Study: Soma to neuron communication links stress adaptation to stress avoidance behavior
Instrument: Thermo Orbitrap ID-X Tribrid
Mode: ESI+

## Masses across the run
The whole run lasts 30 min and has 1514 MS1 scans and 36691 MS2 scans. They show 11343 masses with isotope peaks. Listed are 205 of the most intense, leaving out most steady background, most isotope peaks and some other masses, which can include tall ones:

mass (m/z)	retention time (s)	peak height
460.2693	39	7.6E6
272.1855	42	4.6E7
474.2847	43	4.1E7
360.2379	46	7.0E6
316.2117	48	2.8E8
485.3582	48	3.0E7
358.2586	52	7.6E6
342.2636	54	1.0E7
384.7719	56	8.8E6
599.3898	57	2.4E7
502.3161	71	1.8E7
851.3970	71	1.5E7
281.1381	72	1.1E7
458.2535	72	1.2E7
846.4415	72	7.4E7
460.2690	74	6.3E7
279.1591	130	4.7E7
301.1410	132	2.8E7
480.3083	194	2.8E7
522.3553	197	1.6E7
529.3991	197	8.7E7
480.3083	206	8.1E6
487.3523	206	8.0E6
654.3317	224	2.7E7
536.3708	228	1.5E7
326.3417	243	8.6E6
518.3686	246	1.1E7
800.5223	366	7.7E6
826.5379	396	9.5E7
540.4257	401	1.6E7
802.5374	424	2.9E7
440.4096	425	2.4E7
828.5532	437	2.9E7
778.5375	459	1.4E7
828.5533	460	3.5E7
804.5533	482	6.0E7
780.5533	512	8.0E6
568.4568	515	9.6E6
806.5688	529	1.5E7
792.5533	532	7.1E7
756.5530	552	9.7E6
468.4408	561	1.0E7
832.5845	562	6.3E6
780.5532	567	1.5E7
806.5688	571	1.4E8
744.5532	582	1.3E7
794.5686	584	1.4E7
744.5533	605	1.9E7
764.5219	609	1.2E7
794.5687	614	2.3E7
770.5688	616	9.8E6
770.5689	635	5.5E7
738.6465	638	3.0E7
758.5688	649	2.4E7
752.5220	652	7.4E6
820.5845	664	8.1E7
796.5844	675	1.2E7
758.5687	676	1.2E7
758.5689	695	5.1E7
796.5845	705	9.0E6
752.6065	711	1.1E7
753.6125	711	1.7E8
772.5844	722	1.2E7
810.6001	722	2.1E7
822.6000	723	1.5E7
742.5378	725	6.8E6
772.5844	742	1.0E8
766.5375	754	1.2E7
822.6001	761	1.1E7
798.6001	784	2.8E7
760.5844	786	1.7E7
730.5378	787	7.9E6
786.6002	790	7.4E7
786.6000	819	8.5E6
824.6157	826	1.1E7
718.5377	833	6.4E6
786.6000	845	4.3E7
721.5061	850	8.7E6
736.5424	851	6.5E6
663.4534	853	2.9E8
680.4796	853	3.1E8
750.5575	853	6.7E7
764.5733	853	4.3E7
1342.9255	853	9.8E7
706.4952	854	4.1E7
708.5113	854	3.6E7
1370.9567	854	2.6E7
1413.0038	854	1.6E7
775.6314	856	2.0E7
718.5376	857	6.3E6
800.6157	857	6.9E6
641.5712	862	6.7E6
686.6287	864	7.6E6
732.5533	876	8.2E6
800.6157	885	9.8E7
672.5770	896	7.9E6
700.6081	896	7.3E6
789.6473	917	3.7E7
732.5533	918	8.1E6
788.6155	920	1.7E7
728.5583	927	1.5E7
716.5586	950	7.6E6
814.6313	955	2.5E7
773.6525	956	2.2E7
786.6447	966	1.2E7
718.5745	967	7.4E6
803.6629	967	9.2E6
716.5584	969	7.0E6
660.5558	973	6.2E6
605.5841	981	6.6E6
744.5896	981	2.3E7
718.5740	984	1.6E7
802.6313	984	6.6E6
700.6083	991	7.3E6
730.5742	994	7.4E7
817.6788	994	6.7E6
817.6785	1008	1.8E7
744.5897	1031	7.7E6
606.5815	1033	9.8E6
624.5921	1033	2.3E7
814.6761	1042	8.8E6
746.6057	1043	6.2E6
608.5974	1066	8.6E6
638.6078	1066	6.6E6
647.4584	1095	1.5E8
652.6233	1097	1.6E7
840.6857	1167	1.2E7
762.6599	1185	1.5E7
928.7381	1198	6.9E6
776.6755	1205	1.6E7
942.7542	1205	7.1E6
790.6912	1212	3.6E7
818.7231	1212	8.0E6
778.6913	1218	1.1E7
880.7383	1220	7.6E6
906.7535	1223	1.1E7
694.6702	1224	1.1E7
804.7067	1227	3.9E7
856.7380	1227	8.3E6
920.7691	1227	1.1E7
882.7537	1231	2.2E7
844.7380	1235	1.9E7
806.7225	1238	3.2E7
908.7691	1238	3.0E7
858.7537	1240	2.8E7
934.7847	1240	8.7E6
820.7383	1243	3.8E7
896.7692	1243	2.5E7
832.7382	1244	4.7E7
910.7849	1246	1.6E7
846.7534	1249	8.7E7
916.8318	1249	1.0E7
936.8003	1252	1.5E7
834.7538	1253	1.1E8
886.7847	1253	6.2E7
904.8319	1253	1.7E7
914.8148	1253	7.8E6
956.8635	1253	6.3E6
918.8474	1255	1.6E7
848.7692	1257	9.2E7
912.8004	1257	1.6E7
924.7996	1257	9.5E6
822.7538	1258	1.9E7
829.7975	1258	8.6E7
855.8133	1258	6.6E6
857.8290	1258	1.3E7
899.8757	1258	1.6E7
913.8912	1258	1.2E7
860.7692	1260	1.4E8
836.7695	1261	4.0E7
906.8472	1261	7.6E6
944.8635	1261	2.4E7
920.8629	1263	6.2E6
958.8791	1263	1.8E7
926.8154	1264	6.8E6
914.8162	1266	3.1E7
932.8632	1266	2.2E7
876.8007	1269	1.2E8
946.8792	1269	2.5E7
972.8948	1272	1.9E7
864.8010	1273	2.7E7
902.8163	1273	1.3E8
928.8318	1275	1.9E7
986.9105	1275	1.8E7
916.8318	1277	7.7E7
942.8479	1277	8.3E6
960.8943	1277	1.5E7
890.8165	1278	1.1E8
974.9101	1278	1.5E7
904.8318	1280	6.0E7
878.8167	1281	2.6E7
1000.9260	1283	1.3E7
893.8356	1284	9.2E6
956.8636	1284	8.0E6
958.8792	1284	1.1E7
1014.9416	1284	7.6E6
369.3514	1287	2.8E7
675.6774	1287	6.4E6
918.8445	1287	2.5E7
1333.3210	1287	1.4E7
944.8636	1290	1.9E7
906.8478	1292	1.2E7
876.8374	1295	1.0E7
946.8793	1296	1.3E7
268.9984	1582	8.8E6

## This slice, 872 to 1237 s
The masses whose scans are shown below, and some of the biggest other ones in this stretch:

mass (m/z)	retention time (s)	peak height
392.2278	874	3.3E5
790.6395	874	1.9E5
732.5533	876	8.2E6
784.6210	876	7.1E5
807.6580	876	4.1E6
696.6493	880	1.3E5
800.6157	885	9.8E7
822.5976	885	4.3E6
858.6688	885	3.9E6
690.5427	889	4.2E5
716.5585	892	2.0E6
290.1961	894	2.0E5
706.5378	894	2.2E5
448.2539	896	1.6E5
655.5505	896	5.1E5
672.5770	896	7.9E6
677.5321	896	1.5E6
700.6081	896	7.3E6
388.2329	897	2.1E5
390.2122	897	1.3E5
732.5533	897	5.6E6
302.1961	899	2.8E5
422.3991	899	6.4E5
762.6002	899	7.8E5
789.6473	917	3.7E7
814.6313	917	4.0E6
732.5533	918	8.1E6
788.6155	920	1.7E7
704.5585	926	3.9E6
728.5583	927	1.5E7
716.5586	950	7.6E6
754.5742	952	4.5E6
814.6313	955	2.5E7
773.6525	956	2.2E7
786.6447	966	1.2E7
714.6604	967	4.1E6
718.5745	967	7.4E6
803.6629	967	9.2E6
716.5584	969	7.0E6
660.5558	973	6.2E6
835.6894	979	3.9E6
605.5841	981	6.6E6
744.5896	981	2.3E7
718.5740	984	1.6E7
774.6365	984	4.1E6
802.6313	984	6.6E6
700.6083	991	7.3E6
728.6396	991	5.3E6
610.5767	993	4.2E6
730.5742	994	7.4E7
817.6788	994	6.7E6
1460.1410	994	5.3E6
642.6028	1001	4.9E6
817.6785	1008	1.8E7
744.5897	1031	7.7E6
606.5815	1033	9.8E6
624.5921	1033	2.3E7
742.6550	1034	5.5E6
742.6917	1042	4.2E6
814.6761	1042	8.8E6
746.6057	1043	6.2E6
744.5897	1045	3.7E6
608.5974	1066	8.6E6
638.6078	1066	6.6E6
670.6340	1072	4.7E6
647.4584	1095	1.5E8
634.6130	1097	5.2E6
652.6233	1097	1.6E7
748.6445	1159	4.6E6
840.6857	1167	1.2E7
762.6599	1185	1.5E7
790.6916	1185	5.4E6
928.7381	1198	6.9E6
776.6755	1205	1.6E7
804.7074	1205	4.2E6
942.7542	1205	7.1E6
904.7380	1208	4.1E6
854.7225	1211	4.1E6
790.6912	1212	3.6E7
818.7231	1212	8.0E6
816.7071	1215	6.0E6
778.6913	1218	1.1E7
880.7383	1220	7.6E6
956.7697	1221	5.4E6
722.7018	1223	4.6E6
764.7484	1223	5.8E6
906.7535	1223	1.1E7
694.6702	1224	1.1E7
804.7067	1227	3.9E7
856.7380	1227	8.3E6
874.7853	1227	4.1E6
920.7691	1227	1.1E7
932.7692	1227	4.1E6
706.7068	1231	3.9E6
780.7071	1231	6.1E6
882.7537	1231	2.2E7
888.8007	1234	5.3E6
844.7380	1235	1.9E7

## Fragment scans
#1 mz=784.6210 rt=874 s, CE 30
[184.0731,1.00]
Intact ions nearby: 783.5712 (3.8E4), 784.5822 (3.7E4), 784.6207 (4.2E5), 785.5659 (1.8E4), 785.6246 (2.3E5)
The ion is C45H87NO7P+. (p = 0.98).
Assigned peaks:
  184.0731 C5H15NO4P+

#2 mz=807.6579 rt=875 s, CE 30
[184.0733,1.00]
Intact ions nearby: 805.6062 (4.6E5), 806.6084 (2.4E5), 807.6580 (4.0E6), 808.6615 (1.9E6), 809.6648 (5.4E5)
The ion is C44H92N2O8P+. (p = 1.00).
Assigned peaks:
  184.0733 C5H15NO4P+

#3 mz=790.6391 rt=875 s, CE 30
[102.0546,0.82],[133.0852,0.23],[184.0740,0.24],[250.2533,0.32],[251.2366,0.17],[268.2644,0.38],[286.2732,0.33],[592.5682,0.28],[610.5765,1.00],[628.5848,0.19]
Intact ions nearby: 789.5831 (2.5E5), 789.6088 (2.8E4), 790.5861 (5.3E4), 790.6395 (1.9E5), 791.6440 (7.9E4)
Ion C44H88NO10+, likely [M+H]+ of C44H87NO10; structure open. (p = 0.98).
Assigned peaks:
  628.5848 C38H78NO5+
  610.5765 C38H76NO4+
  286.2732 C17H36NO2+
  251.2366 C17H31O+
  250.2533 C17H32N+
  102.0546 C4H8NO2+

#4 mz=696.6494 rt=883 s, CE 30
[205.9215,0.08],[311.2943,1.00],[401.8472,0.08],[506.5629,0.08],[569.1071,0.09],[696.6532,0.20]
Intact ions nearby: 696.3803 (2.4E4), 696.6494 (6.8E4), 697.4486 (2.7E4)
The ion is C43H86NO5+. (p = 0.94).
Chance of each structure for C43H86NO5 [M]+:
  2-hydroxyethyl-methyl-bis(2-octadecanoyloxyethyl)azanium, CCCCCCCCCCCCCCCCCC(=O)OCC[N+](C)(CCO)CCOC(=O)CCCCCCCCCCCCCCCCC (21%)
  not listed (79%)
Assigned peaks:
  696.6532 C43H86NO5+ (precursor)
  311.2943 C20H39O2+

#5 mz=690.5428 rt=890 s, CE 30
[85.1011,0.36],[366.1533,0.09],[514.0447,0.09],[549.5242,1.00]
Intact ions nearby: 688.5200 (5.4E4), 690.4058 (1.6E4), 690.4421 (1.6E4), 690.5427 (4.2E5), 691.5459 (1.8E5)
The ion is C38H77NO7P+. (p = 0.97).
Assigned peaks:
  549.5242 C36H69O3+
  85.1011 C6H13+

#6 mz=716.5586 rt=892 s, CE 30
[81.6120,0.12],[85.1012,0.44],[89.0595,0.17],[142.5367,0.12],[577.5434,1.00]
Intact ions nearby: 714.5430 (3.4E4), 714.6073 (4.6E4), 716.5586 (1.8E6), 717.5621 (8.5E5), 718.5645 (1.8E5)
Tentative composition C40H79NO7P+. (p = 0.85).
Assigned peaks:
  85.1012 C6H13+

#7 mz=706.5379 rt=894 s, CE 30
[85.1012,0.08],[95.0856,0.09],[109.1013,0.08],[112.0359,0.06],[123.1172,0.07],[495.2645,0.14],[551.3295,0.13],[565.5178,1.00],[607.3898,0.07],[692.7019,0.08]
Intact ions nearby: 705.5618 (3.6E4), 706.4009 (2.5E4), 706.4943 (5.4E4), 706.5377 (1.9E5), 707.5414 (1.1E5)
Lipid: PE 33:0 (C38H76NO8P, [M+H]+).
Assigned peaks:
  565.5178 C36H69O4+
  123.1172 C9H15+
  109.1013 C8H13+
  95.0856 C7H11+
  85.1012 C6H13+

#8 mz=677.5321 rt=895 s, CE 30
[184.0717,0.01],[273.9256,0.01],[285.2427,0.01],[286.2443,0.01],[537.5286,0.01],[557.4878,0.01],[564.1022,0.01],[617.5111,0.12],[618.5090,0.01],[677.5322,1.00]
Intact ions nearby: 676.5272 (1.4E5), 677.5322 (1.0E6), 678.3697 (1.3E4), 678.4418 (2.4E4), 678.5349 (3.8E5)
Ion C39H74NaO7+, likely [M+Na]+ of C39H74O7; structure open. (p = 0.96).
Assigned peaks:
  677.5322 C39H74NaO7+ (precursor)
  617.5111 C37H70NaO5+ (loss of C2H4O2)
  557.4878 C35H66NaO3+
  285.2427 C17H33O3+

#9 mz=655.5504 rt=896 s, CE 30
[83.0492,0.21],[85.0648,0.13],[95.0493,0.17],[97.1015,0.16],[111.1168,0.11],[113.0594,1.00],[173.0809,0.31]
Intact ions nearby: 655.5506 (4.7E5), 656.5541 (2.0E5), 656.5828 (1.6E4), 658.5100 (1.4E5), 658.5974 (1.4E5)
Appears at about the same time as scan 8, and together they fit one molecule, C39H74O7, as [M+Na]+ there and [M+H]+ here. The ion is then C39H75O7+.
Assigned peaks:
  173.0809 C8H13O4+
  113.0594 C6H9O2+
  111.1168 C8H15+
  97.1015 C7H13+
  95.0493 C6H7O+
  85.0648 C5H9O+
  83.0492 C5H7O+

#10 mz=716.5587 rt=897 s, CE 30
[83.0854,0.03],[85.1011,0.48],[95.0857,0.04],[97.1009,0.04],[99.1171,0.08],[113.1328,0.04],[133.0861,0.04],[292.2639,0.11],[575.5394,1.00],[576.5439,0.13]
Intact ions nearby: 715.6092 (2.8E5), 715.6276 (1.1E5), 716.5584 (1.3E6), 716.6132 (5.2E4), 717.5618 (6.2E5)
Tentative composition C40H79NO7P+.
Assigned peaks:
  575.5394 C38H71O3+
  292.2639 C19H34NO+
  99.1171 C7H15+
  97.1009 C7H13+
  95.0857 C7H11+
  85.1011 C6H13+

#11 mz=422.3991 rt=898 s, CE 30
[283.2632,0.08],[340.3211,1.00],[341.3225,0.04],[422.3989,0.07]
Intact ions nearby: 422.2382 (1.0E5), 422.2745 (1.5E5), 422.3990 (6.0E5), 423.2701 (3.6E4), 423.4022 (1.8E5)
The ion is C27H52NO2+. (p = 0.96).
Assigned peaks:
  422.3989 C27H52NO2+ (precursor)
  340.3211 C21H42NO2+ (loss of C6H10)
  283.2632 C18H35O2+

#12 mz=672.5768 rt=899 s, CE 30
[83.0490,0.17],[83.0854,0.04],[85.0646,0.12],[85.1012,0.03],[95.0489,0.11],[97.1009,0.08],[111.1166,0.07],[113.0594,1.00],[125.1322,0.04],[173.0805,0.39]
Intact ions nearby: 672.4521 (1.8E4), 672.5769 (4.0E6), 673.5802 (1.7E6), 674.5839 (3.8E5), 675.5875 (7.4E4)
Comes out with scan 8, and together they fit one molecule, C39H74O7, as [M+Na]+ there and [M+NH4]+ here. The ion is then C39H78NO7+.
Assigned peaks:
  173.0805 C8H13O4+
  113.0594 C6H9O2+
  111.1166 C8H15+
  97.1009 C7H13+
  95.0489 C6H7O+
  85.0646 C5H9O+
  83.0854 C6H11+
  83.0490 C5H7O+

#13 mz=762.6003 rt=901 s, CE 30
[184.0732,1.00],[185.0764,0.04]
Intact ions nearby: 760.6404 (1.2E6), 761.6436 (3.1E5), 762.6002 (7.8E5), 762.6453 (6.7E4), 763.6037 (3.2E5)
PC 34:0, C42H84NO8P, [M+H]+; phosphatidylcholine by its class-specific fragments. Only the total of carbons and double bonds is known.
Assigned peaks:
  184.0732 C5H15NO4P+

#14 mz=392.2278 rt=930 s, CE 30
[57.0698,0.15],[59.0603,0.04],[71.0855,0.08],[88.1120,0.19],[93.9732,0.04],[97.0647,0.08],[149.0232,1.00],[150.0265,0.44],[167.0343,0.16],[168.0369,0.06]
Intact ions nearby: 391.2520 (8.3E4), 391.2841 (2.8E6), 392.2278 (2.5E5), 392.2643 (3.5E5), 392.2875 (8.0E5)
Tentative composition C18H34NO8+. This spectrum alone may not be enough to confirm it. (p = 0.68) The spectrum may be mixed.
Assigned peaks:
  167.0343 C8H7O4+
  149.0232 C8H5O3+
  97.0647 C6H9O+
  71.0855 C5H11+
  57.0698 C4H9+

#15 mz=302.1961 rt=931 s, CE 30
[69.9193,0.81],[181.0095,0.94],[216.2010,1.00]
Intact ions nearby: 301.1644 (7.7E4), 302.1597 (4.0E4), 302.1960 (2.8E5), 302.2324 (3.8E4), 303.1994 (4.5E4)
Tentative composition C15H28NO5+. This scan alone may not settle the call. Some main peaks are unassigned, so the spectrum may be mixed.

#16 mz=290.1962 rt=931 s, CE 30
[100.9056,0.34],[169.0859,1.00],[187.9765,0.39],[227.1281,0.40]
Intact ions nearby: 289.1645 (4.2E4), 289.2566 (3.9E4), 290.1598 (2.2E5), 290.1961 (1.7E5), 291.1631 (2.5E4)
Tentative composition C14H28NO5+. This scan alone may not settle the call. Some main peaks are unassigned, so the spectrum may be mixed. The spectrum may be mixed.

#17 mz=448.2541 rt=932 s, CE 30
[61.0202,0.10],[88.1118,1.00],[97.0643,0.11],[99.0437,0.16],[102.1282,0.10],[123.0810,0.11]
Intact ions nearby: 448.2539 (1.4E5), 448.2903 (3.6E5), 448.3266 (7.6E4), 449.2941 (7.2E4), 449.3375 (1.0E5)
Fragments with one fitting formula: 99.0437 C5H7O2+, 97.0643 C6H9O+, 88.1118 C5H14N+. The spectrum may be mixed.

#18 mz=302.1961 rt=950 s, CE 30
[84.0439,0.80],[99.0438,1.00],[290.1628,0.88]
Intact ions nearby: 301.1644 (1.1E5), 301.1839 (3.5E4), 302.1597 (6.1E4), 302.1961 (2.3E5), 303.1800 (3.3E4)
The ion is C15H28NO5+. (p = 0.94).
Assigned peaks:
  99.0438 C5H7O2+
  84.0439 C4H6NO+

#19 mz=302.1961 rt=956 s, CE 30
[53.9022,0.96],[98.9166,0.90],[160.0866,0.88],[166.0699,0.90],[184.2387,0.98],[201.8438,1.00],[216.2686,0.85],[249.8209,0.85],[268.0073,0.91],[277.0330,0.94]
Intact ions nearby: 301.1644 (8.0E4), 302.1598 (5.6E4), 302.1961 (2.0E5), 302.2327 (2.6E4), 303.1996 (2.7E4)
Tentative composition C15H28NO5+. This scan alone may not settle the call. Some main peaks are unassigned, so the spectrum may be mixed.

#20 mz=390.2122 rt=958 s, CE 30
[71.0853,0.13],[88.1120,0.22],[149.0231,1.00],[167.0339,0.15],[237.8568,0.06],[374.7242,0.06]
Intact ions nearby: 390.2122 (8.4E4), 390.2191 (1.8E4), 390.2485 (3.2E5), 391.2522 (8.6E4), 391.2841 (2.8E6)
Fragments with one fitting formula: 88.1120 C5H14N+, 71.0853 C5H11+. The spectrum may be mixed.

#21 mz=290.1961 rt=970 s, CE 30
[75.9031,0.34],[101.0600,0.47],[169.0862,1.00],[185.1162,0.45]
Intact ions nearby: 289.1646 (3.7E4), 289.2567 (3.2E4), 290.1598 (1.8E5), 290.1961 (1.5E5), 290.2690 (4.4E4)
Tentative composition C14H28NO5+. This scan alone may not settle the call. The spectrum may be mixed.

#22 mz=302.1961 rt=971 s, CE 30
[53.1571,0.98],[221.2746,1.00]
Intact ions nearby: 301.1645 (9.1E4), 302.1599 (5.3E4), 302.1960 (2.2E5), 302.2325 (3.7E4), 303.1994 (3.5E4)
Tentative composition C15H28NO5+. This scan alone may not settle the call. Some main peaks are unassigned, so the spectrum may be mixed.

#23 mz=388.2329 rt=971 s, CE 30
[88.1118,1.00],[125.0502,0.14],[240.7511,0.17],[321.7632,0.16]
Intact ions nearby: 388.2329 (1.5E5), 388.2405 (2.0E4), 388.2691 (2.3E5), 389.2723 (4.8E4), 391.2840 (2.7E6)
Tentative composition C19H34NO7+. Another ion of the same compound would help confirm this. (p = 0.65) The spectrum may be mixed.
Assigned peaks:
  88.1118 C5H14N+

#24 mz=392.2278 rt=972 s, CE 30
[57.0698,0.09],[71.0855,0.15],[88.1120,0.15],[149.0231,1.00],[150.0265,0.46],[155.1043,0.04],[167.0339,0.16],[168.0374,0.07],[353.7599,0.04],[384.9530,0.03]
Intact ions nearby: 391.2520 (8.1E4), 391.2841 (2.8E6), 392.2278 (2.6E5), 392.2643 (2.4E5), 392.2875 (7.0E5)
Tentative composition C18H34NO8+. This spectrum alone may not be enough to confirm it. (p = 0.73) The spectrum may be mixed.
Assigned peaks:
  167.0339 C8H7O4+
  149.0231 C8H5O3+
  71.0855 C5H11+
  57.0698 C4H9+

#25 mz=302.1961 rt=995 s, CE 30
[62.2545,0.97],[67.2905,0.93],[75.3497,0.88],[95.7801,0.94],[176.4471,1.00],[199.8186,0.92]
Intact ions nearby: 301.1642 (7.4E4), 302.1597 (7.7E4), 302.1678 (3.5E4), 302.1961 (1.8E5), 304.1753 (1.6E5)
Tentative composition C15H28NO5+. This scan alone may not settle the call. Some main peaks are unassigned, so the spectrum may be mixed.

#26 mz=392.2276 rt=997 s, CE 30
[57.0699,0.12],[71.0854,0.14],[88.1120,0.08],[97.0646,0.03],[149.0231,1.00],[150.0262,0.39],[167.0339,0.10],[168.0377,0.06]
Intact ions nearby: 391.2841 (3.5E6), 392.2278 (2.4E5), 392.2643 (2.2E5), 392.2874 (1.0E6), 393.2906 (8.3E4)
Tentative composition C18H34NO8+. This spectrum alone may not be enough to confirm it. (p = 0.65) The spectrum may be mixed.
Assigned peaks:
  167.0339 C8H7O4+
  149.0231 C8H5O3+
  71.0854 C5H11+
  57.0699 C4H9+

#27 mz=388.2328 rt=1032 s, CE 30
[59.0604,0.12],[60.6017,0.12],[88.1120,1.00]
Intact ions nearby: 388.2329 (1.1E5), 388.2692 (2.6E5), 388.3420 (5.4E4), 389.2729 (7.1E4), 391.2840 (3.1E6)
Tentative composition C19H34NO7+. Another ion of the same compound would help confirm this. (p = 0.64) The spectrum may be mixed.
Assigned peaks:
  88.1120 C5H14N+

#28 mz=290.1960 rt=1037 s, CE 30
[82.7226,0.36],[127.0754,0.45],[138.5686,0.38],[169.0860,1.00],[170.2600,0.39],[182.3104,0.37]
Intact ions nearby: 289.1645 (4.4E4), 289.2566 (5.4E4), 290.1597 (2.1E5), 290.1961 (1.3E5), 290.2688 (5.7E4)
Tentative composition C14H28NO5+. This scan alone may not settle the call. Some main peaks are unassigned, so the spectrum may be mixed. The spectrum may be mixed.

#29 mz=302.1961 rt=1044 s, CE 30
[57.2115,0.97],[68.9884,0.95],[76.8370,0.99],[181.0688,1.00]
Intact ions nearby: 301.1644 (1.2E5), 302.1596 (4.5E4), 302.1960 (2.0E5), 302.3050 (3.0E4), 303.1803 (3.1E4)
Tentative composition C15H28NO5+. This scan alone may not settle the call. Some main peaks are unassigned, so the spectrum may be mixed.

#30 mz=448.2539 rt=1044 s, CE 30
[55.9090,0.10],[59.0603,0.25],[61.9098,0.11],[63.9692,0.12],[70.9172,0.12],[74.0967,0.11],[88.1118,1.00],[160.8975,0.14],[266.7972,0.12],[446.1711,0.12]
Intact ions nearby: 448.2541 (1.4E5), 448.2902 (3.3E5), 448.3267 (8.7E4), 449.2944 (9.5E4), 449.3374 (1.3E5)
Fragments with one fitting formula: 88.1118 C5H14N+, 74.0967 C4H12N+, 59.0603 C2H7N2+. The spectrum may be mixed.

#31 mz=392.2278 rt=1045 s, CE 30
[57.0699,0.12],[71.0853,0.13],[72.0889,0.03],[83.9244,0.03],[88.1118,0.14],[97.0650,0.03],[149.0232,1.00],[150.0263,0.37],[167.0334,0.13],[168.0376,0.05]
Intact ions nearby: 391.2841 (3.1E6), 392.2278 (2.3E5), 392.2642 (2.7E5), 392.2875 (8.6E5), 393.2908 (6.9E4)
Tentative composition C18H34NO8+. Another ion of the same compound would help confirm this. (p = 0.75) The spectrum may be mixed.
Assigned peaks:
  167.0334 C8H7O4+
  149.0232 C8H5O3+
  88.1118 C5H14N+
  71.0853 C5H11+
  57.0699 C4H9+

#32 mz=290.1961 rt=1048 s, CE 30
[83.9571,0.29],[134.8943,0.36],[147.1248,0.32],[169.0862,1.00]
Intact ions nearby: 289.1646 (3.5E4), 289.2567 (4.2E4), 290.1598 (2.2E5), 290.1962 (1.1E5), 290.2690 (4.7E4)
Tentative composition C14H28NO5+. This scan alone may not settle the call. Some main peaks are unassigned, so the spectrum may be mixed. The spectrum may be mixed.

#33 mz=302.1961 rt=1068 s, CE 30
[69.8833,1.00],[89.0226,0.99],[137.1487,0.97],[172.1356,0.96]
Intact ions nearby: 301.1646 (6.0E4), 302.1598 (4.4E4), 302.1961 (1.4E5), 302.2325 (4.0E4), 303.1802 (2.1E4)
Tentative composition C15H28NO5+. This scan alone may not settle the call. Some main peaks are unassigned, so the spectrum may be mixed.

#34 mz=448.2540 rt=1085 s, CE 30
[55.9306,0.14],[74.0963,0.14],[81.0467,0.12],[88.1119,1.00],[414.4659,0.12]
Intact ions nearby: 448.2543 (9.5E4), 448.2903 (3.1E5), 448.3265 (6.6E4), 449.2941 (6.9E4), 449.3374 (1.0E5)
Fragments with one fitting formula: 88.1119 C5H14N+, 74.0963 C4H12N+. The spectrum may be mixed.

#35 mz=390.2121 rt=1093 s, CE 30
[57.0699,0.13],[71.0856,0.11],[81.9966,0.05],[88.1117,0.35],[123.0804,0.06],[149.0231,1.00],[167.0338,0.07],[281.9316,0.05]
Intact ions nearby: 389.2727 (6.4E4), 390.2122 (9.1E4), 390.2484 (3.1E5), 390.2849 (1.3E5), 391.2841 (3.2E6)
Fragments with one fitting formula: 123.0804 C8H11O+, 88.1117 C5H14N+, 71.0856 C5H11+, 57.0699 C4H9+. The spectrum may be mixed.

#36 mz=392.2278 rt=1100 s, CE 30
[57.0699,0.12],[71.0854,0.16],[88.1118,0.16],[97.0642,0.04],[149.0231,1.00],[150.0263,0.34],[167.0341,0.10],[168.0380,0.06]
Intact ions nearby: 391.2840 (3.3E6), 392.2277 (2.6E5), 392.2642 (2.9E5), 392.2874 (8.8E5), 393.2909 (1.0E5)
Tentative composition C18H34NO8+. Another ion of the same compound would help confirm this. (p = 0.66) The spectrum may be mixed.
Assigned peaks:
  167.0341 C8H7O4+
  149.0231 C8H5O3+
  97.0642 C6H9O+
  88.1118 C5H14N+
  71.0854 C5H11+
  57.0699 C4H9+

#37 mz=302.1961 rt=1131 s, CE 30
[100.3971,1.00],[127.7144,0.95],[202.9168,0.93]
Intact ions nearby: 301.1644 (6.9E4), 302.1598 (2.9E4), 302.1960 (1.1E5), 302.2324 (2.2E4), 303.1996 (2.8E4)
Tentative composition C15H28NO5+. This scan alone may not settle the call. Some main peaks are unassigned, so the spectrum may be mixed.

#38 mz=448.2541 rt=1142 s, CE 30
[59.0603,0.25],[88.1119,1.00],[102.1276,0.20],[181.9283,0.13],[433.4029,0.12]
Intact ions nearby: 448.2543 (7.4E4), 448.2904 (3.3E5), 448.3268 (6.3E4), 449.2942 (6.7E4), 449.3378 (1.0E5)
Fragments with one fitting formula: 102.1276 C6H16N+, 88.1119 C5H14N+, 59.0603 C2H7N2+. The spectrum may be mixed.

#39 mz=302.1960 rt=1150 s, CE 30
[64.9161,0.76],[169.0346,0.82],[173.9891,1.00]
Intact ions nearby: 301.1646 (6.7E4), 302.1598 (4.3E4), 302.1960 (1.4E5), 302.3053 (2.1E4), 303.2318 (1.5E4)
Tentative composition C15H28NO5+. This scan alone may not settle the call. Some main peaks are unassigned, so the spectrum may be mixed.

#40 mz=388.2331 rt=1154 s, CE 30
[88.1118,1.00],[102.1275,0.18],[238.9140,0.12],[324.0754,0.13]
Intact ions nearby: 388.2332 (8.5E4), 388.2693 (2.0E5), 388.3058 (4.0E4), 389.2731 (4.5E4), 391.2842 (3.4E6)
Tentative composition C19H34NO7+. Another ion of the same compound would help confirm this. (p = 0.53) The spectrum may be mixed.
Assigned peaks:
  102.1275 C6H16N+
  88.1118 C5H14N+

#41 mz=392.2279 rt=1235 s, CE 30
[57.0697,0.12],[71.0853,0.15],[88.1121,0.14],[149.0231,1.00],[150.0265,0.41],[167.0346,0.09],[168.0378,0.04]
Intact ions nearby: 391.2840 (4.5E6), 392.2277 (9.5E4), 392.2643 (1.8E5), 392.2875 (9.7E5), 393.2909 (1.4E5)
Tentative composition C18H34NO8+. This spectrum alone may not be enough to confirm it. (p = 0.63) The spectrum may be mixed.
Assigned peaks:
  167.0346 C8H7O4+
  149.0231 C8H5O3+
  71.0853 C5H11+
  57.0697 C4H9+

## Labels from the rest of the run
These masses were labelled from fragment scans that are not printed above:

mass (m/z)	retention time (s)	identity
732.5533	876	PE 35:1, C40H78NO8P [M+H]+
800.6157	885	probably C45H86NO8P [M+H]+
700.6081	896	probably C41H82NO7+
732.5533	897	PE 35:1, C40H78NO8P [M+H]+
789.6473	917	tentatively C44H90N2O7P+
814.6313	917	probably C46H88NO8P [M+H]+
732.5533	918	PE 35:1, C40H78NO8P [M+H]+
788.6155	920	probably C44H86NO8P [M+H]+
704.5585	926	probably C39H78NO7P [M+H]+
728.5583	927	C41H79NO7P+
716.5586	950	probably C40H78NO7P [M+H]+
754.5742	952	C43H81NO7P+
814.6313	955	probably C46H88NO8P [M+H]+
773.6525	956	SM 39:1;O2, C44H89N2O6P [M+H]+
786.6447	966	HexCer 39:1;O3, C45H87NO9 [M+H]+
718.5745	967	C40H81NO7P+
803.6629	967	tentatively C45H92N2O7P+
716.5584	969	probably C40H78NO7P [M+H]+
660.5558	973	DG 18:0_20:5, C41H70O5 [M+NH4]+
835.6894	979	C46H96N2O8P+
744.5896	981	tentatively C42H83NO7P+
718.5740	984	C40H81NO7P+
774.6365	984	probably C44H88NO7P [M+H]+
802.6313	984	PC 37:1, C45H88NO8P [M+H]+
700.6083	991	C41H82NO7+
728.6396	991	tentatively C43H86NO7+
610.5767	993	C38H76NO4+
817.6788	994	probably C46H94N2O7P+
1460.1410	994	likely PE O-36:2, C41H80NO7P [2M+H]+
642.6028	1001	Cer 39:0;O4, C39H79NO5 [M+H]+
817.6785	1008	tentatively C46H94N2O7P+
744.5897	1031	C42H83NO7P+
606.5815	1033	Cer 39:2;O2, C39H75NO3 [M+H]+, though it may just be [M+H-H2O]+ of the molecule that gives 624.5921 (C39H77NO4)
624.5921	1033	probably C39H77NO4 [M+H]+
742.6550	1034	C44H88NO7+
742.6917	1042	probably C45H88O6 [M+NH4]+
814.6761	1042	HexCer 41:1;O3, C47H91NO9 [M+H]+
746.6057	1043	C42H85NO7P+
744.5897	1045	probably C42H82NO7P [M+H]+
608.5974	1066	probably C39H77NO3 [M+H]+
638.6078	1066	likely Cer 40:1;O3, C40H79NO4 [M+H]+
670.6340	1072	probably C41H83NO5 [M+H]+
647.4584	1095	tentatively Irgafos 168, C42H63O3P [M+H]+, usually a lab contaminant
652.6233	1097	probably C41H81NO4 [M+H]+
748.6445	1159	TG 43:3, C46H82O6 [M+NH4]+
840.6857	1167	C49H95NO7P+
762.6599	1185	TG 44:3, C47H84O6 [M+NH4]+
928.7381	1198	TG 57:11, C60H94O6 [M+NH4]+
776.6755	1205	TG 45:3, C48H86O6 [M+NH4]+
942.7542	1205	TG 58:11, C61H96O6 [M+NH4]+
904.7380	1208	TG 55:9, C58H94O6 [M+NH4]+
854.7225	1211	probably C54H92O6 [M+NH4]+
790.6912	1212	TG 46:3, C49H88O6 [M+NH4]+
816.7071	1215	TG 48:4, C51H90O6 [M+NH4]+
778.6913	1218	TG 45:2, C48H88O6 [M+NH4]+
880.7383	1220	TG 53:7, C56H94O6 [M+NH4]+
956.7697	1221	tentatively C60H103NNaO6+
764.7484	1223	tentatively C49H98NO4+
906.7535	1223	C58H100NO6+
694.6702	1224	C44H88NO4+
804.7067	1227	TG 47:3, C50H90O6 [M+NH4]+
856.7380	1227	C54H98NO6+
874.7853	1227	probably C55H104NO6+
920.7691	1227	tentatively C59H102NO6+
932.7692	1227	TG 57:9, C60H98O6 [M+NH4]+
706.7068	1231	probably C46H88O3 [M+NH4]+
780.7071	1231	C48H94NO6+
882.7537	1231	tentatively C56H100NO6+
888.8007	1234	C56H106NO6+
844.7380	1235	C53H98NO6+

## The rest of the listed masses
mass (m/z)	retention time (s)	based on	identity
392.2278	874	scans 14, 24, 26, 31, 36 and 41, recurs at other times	tentatively C18H34NO8+ (the spectrum may be mixed) (perhaps background, or a peak's tail)
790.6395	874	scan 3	probably C44H87NO10 [M+H]+
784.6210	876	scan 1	C45H87NO7P+
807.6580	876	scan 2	C44H92N2O8P+
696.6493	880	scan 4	C43H86NO5+
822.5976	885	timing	probably [M+Na]+ of the molecule that gives 800.6157 (C45H86NO8P)
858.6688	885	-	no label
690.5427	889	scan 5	C38H77NO7P+
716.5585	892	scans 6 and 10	tentatively C40H79NO7P+
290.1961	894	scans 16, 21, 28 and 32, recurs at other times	tentatively C14H28NO5+ (the spectrum may be mixed) (perhaps background, or a peak's tail)
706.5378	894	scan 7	PE 33:0, C38H76NO8P [M+H]+
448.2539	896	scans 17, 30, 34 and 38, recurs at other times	no label (perhaps background, or a peak's tail)
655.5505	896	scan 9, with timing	probably [M+H]+ of the molecule that gives 677.5321 (C39H74O7)
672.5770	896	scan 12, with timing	probably [M+NH4]+ of the molecule that gives 677.5321 (C39H74O7)
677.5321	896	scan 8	probably C39H74O7 [M+Na]+
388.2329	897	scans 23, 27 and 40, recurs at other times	tentatively C19H34NO7+ (the spectrum may be mixed) (perhaps background, or a peak's tail)
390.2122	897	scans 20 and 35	no label
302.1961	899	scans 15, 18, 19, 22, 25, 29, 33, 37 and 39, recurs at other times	tentatively C15H28NO5+ (the spectrum may be mixed) (perhaps background, or a peak's tail)
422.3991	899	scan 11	C27H52NO2+
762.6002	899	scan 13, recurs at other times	PC 34:0, C42H84NO8P [M+H]+ (perhaps background, or a peak's tail)
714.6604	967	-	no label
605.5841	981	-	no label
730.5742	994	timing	probably [M+H]+ of the molecule that gives 1460.1410 (likely PE O-36:2)
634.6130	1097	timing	probably [M+H-H2O]+ of the molecule that gives 652.6233 (C41H81NO4)
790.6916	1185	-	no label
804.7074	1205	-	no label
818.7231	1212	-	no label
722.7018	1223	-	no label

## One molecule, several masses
- At 885 s, 2 masses probably come from one molecule, C45H86NO8P: 800.6157 [M+H]+ and 822.5976 [M+Na]+.
- At 896 s, 3 masses probably come from one molecule, C39H74O7: 677.5321 [M+Na]+, 655.5505 [M+H]+ and 672.5770 [M+NH4]+.
- At 994 s, 2 masses probably come from one molecule, likely PE O-36:2 (C41H80NO7P): 1460.1410 [2M+H]+ and 730.5742 [M+H]+.
- At 1097 s, 2 masses probably come from one molecule, C41H81NO4: 652.6233 [M+H]+ and 634.6130 [M+H-H2O]+.